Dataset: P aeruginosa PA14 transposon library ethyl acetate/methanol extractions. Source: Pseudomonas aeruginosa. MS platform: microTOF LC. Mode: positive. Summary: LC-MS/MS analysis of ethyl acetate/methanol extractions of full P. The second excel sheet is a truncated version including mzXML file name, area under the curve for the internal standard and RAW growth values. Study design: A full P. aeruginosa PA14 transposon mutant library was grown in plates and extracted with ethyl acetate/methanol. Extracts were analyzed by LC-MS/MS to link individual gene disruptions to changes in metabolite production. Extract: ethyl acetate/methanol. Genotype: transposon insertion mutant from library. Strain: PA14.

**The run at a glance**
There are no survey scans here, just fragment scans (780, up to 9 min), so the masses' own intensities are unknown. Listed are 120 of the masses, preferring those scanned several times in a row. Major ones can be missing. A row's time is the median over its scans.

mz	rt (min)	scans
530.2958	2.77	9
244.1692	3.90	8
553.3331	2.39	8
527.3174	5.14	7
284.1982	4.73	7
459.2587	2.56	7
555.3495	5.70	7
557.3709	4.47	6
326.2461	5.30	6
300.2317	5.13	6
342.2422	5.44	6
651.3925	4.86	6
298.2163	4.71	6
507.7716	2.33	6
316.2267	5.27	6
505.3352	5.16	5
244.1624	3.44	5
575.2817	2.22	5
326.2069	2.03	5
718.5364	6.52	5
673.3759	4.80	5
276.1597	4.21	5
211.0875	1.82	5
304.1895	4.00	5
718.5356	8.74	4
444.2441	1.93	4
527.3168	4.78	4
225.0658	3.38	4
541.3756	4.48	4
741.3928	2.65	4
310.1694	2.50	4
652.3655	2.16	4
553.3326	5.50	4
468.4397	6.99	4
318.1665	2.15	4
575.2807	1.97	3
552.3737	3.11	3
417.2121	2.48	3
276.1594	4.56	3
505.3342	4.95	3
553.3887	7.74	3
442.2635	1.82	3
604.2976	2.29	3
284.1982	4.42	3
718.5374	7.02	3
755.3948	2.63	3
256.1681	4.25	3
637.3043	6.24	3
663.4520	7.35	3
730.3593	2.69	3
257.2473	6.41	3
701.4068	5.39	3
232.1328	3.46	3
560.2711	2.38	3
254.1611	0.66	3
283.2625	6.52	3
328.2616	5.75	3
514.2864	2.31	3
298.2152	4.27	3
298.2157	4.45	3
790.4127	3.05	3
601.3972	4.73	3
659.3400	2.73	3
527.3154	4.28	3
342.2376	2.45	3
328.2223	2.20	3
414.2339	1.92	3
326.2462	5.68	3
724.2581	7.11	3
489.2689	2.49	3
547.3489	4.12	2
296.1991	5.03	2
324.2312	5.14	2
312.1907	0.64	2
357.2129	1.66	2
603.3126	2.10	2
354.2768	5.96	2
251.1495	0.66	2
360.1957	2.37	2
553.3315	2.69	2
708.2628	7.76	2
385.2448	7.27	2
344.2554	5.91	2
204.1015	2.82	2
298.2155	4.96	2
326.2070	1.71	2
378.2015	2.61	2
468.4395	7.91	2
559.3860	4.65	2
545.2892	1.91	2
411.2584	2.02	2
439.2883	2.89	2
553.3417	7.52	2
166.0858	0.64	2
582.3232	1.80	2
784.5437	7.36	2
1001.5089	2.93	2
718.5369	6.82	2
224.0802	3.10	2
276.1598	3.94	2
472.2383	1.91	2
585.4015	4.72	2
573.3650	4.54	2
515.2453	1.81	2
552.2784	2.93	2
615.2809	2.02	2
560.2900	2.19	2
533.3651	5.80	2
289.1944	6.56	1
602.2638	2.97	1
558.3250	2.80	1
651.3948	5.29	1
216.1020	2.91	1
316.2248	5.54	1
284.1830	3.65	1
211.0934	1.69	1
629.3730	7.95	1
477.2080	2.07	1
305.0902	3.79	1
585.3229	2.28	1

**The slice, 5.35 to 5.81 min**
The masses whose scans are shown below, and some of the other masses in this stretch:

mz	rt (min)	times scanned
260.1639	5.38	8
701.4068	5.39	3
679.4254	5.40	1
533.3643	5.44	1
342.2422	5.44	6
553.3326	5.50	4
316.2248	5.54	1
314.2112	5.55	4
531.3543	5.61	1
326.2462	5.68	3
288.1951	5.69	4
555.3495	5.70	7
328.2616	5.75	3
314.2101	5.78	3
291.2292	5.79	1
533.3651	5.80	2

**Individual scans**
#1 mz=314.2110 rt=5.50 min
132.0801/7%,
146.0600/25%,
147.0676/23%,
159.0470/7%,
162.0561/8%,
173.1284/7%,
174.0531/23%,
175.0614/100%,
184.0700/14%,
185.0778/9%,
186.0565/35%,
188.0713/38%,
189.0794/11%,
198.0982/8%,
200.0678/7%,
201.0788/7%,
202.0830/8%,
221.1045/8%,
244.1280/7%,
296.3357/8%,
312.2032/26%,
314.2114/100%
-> Ion C20H28NO2+, likely [M+H]+ of C20H27NO2; structure open. Class: Quinolines and derivatives.
Candidates for C20H27NO2 [M+H]+, with the chance of each:
- CCCCCCCCC=CCc1[nH]c2ccccc2c(=O)c1O (in silico), p=0.15
- 1-hydroxy-2-[(Z)-undec-4-enyl]quinolin-4-one, CCCCCCC=CCCCc1cc(=O)c2ccccc2n1O, p=0.04
- something else, p=0.81
Annotated peaks:
- 314.2114 = C20H28NO2+ (precursor)
- 188.0713 = C11H10NO2+ (C9H18 lost)
- 186.0565 = C11H8NO2+ (C9H20 lost)
- 174.0531 = C10H8NO2+ (C10H20 lost)
- 162.0561 = C9H8NO2+ (C11H20 lost)
- 146.0600 = C9H8NO+ (C11H20O lost)
- 132.0801 = C9H10N+ (C11H18O2 lost)

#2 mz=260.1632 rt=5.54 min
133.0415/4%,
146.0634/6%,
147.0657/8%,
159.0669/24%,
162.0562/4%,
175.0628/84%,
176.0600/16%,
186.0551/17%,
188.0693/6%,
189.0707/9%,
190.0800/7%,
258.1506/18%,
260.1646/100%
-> Ion C16H22NO2+, likely [M+H]+ of C16H21NO2; structure open.
Candidates for C16H21NO2 [M+H]+, with the chance of each:
- 2-heptyl-3-hydroxy-4(1H)-Quinolone, CCCCCCCc1nc2ccccc2c(O)c1O, p=0.23
- something else, p=0.77
Annotated peaks:
- 260.1646 = C16H22NO2+ (precursor)
- 188.0693 = C11H10NO2+ (C5H12 lost)
- 162.0562 = C9H8NO2+ (C7H14 lost)

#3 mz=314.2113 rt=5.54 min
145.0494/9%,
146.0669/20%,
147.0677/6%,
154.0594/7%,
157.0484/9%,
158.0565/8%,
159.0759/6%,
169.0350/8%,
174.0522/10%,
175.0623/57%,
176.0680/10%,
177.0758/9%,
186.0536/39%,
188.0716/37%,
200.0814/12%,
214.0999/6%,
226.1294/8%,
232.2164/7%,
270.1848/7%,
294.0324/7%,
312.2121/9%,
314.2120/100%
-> Ion C20H28NO2+, likely [M+H]+ of C20H27NO2; structure open. Class: Quinolines and derivatives.
Annotated peaks:
- 314.2120 = C20H28NO2+ (precursor)
- 270.1848 = C18H24NO+ (C2H4O lost)
- 188.0716 = C11H10NO2+ (C9H18 lost)
- 186.0536 = C11H8NO2+ (C9H20 lost)

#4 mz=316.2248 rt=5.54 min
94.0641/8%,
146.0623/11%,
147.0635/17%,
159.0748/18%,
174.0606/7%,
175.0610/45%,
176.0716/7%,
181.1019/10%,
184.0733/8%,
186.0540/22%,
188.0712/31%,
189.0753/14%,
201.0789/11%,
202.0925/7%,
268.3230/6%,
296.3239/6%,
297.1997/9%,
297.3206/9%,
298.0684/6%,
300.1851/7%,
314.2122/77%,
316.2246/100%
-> Ion formula probably C20H30NO2+. This scan alone may not settle the call.

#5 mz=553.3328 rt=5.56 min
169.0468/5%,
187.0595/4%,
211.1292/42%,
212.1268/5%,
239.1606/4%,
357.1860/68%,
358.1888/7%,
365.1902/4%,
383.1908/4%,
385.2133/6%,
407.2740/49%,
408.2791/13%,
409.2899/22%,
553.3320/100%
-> Ion C28H50NaO9+, likely [M+Na]+ of C28H50O9; structure open. Class: Fatty Acyls. This scan alone may not settle the call.
Candidates for C28H50O9 [M+Na]+, with the chance of each:
- CCCCCCC=CCC(CC(=O)OC(CCCCCCC)CC(=O)O)OC1OC(C)C(O)C(O)C1O, p=0.16
- CCCCCCCC=CC(CC(=O)O)OC(=O)CC(CCCCCCC)OC1OC(C)C(O)C(O)C1O (in silico), p=0.05
- something else, p=0.79
Annotated peaks:
- 553.3320 = C28H50NaO9+ (precursor)
- 407.2740 = C22H40NaO5+ (C6H10O4 lost)
- 365.1902 = C18H30NaO6+ (C10H20O3 lost)
- 357.1860 = C16H30NaO7+ (C12H20O2 lost)
- 239.1606 = C12H24NaO3+
- 211.1292 = C10H20NaO3+
- 169.0468 = C6H10NaO4+

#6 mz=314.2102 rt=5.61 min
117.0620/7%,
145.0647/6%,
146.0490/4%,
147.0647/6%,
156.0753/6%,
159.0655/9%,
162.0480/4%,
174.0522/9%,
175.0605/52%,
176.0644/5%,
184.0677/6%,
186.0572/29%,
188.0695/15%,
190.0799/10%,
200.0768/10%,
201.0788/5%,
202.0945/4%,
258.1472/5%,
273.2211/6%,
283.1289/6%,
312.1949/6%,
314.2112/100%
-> Ion formula probably C20H28NO2+.

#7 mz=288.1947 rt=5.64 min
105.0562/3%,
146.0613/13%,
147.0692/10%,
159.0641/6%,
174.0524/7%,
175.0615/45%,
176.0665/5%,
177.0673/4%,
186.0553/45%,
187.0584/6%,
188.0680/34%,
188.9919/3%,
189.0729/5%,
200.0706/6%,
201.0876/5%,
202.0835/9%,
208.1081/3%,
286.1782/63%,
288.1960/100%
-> The ion is C18H26NO2+.

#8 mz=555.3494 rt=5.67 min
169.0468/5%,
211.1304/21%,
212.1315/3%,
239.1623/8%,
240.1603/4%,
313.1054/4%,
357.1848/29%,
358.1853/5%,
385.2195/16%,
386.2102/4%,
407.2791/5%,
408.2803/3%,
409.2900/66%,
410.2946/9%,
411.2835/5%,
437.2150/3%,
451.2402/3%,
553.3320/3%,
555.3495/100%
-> [M+Na]+ of C28H52O9; a weak lead is CCCCCCCCCC(CC(=O)O)OC(=O)CC(CCCCCCC)OC1OC(C)C(O)C(O)C1O or something close to it. Class: Fatty Acyls.
Candidates for C28H52O9 [M+Na]+, with the chance of each:
- CCCCCCCCCC(CC(=O)O)OC(=O)CC(CCCCCCC)OC1OC(C)C(O)C(O)C1O, p=0.40
- CCCCCCCCCC(CC(=O)OC(CCCCCCC)CC(=O)O)OC1OC(C)C(O)C(O)C1O, p=0.15
- something else, p=0.45
Annotated peaks:
- 555.3495 = C28H52NaO9+ (precursor)
- 409.2900 = C22H42NaO5+ (C6H10O4 lost)
- 407.2791 = C22H40NaO5+ (C6H12O4 lost)
- 357.1848 = C16H30NaO7+ (C12H22O2 lost)
- 169.0468 = C6H10NaO4+

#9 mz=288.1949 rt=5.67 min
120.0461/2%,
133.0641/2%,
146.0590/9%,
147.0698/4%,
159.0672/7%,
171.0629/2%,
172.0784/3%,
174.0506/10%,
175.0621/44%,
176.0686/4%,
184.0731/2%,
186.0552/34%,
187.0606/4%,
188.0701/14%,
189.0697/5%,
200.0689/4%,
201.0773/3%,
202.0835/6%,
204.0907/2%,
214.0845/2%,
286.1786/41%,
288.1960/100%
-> The ion is C18H26NO2+.

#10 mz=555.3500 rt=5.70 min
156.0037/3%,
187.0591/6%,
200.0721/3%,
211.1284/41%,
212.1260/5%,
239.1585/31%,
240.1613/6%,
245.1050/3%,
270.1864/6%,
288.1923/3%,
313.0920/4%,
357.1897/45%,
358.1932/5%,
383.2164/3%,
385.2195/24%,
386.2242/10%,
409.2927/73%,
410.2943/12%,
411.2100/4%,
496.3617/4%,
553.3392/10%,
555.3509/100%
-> [M+Na]+ of C28H52O9; a weak lead is CCCCCCCCCC(CC(=O)O)OC(=O)CC(CCCCCCC)OC1OC(C)C(O)C(O)C1O or something close to it. Class: Fatty Acyls.
Candidates for C28H52O9 [M+Na]+, with the chance of each:
- CCCCCCCCCC(CC(=O)O)OC(=O)CC(CCCCCCC)OC1OC(C)C(O)C(O)C1O, p=0.40
- CCCCCCCCCC(CC(=O)OC(CCCCCCC)CC(=O)O)OC1OC(C)C(O)C(O)C1O, p=0.15
- something else, p=0.45
Annotated peaks:
- 555.3509 = C28H52NaO9+ (precursor)
- 409.2927 = C22H42NaO5+ (C6H10O4 lost)
- 313.0920 = C12H18NaO8+
- 211.1284 = C10H20NaO3+

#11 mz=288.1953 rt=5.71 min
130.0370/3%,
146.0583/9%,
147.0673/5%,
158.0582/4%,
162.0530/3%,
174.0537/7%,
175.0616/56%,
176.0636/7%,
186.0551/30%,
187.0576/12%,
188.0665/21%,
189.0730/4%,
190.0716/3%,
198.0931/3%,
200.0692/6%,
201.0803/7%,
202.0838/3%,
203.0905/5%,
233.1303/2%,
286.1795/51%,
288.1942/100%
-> The ion is C18H26NO2+.

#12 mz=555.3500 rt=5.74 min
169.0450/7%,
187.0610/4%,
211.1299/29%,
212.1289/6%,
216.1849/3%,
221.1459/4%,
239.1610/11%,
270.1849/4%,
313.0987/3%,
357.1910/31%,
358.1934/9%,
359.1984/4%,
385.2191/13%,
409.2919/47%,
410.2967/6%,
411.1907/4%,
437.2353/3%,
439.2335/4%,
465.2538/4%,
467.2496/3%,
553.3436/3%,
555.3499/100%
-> [M+Na]+ of C28H52O9; a weak lead is CCCCCCCCCC(CC(=O)O)OC(=O)CC(CCCCCCC)OC1OC(C)C(O)C(O)C1O or something close to it.
Candidates for C28H52O9 [M+Na]+, with the chance of each:
- CCCCCCCCCC(CC(=O)O)OC(=O)CC(CCCCCCC)OC1OC(C)C(O)C(O)C1O, p=0.40
- CCCCCCCCCC(CC(=O)OC(CCCCCCC)CC(=O)O)OC1OC(C)C(O)C(O)C1O, p=0.15
- something else, p=0.45
Annotated peaks:
- 439.2335 = C21H36NaO8+ (C7H16O lost)
- 409.2919 = C22H42NaO5+ (C6H10O4 lost)
- 239.1610 = C12H24NaO3+
- 211.1299 = C10H20NaO3+
- 187.0610 = C8H11O5+

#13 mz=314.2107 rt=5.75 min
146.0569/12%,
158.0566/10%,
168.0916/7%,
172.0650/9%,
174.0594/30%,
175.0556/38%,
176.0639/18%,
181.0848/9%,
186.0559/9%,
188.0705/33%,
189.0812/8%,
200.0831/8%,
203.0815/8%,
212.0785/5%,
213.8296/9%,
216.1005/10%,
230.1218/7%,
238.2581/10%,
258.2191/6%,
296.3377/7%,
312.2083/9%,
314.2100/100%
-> Ion formula probably C20H28NO2+. This scan alone may not settle the call.

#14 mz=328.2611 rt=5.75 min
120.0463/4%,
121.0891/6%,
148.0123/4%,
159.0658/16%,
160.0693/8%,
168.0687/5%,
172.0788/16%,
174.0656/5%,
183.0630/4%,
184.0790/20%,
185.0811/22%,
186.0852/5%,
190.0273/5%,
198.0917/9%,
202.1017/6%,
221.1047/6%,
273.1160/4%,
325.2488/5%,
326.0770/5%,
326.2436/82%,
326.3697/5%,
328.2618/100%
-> Ion formula probably C22H34NO+. This scan alone may not settle the call. Much of the strong signal is not assigned to this ion.

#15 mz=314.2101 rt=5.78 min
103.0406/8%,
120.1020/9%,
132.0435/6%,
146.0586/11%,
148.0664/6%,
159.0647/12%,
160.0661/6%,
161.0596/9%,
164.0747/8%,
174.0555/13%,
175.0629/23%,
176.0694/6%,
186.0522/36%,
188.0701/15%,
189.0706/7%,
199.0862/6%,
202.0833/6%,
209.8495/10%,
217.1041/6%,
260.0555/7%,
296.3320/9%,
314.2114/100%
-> Ion formula probably C20H28NO2+.

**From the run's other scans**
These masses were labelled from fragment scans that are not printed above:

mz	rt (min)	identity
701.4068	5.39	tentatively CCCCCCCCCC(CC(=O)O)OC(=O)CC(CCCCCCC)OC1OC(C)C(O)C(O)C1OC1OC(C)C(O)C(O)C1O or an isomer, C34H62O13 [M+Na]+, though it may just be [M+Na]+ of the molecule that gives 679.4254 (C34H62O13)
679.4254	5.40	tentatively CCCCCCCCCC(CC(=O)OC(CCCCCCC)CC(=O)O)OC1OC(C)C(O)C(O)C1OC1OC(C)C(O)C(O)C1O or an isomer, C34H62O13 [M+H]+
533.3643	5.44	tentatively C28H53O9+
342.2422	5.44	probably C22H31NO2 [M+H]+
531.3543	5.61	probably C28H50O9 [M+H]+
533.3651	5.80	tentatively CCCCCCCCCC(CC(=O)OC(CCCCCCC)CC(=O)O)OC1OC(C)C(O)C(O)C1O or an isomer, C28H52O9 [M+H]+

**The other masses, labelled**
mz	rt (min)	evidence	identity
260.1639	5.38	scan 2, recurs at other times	probably C16H21NO2 [M+H]+ (perhaps background, or a peak's tail)
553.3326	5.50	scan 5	probably C28H50O9 [M+Na]+
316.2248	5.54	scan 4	tentatively C20H30NO2+
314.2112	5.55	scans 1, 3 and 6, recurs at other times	probably C20H27NO2 [M+H]+ (perhaps background, or a peak's tail)
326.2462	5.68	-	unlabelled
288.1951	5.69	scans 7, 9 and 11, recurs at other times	probably C18H26NO2+ (perhaps background, or a peak's tail)
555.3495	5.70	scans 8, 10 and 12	tentatively CCCCCCCCCC(CC(=O)O)OC(=O)CC(CCCCCCC)OC1OC(C)C(O)C(O)C1O or an isomer, C28H52O9 [M+Na]+
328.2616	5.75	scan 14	tentatively C22H34NO+ (the spectrum may be mixed)
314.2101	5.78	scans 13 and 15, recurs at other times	tentatively C20H28NO2+ (perhaps background, or a peak's tail)
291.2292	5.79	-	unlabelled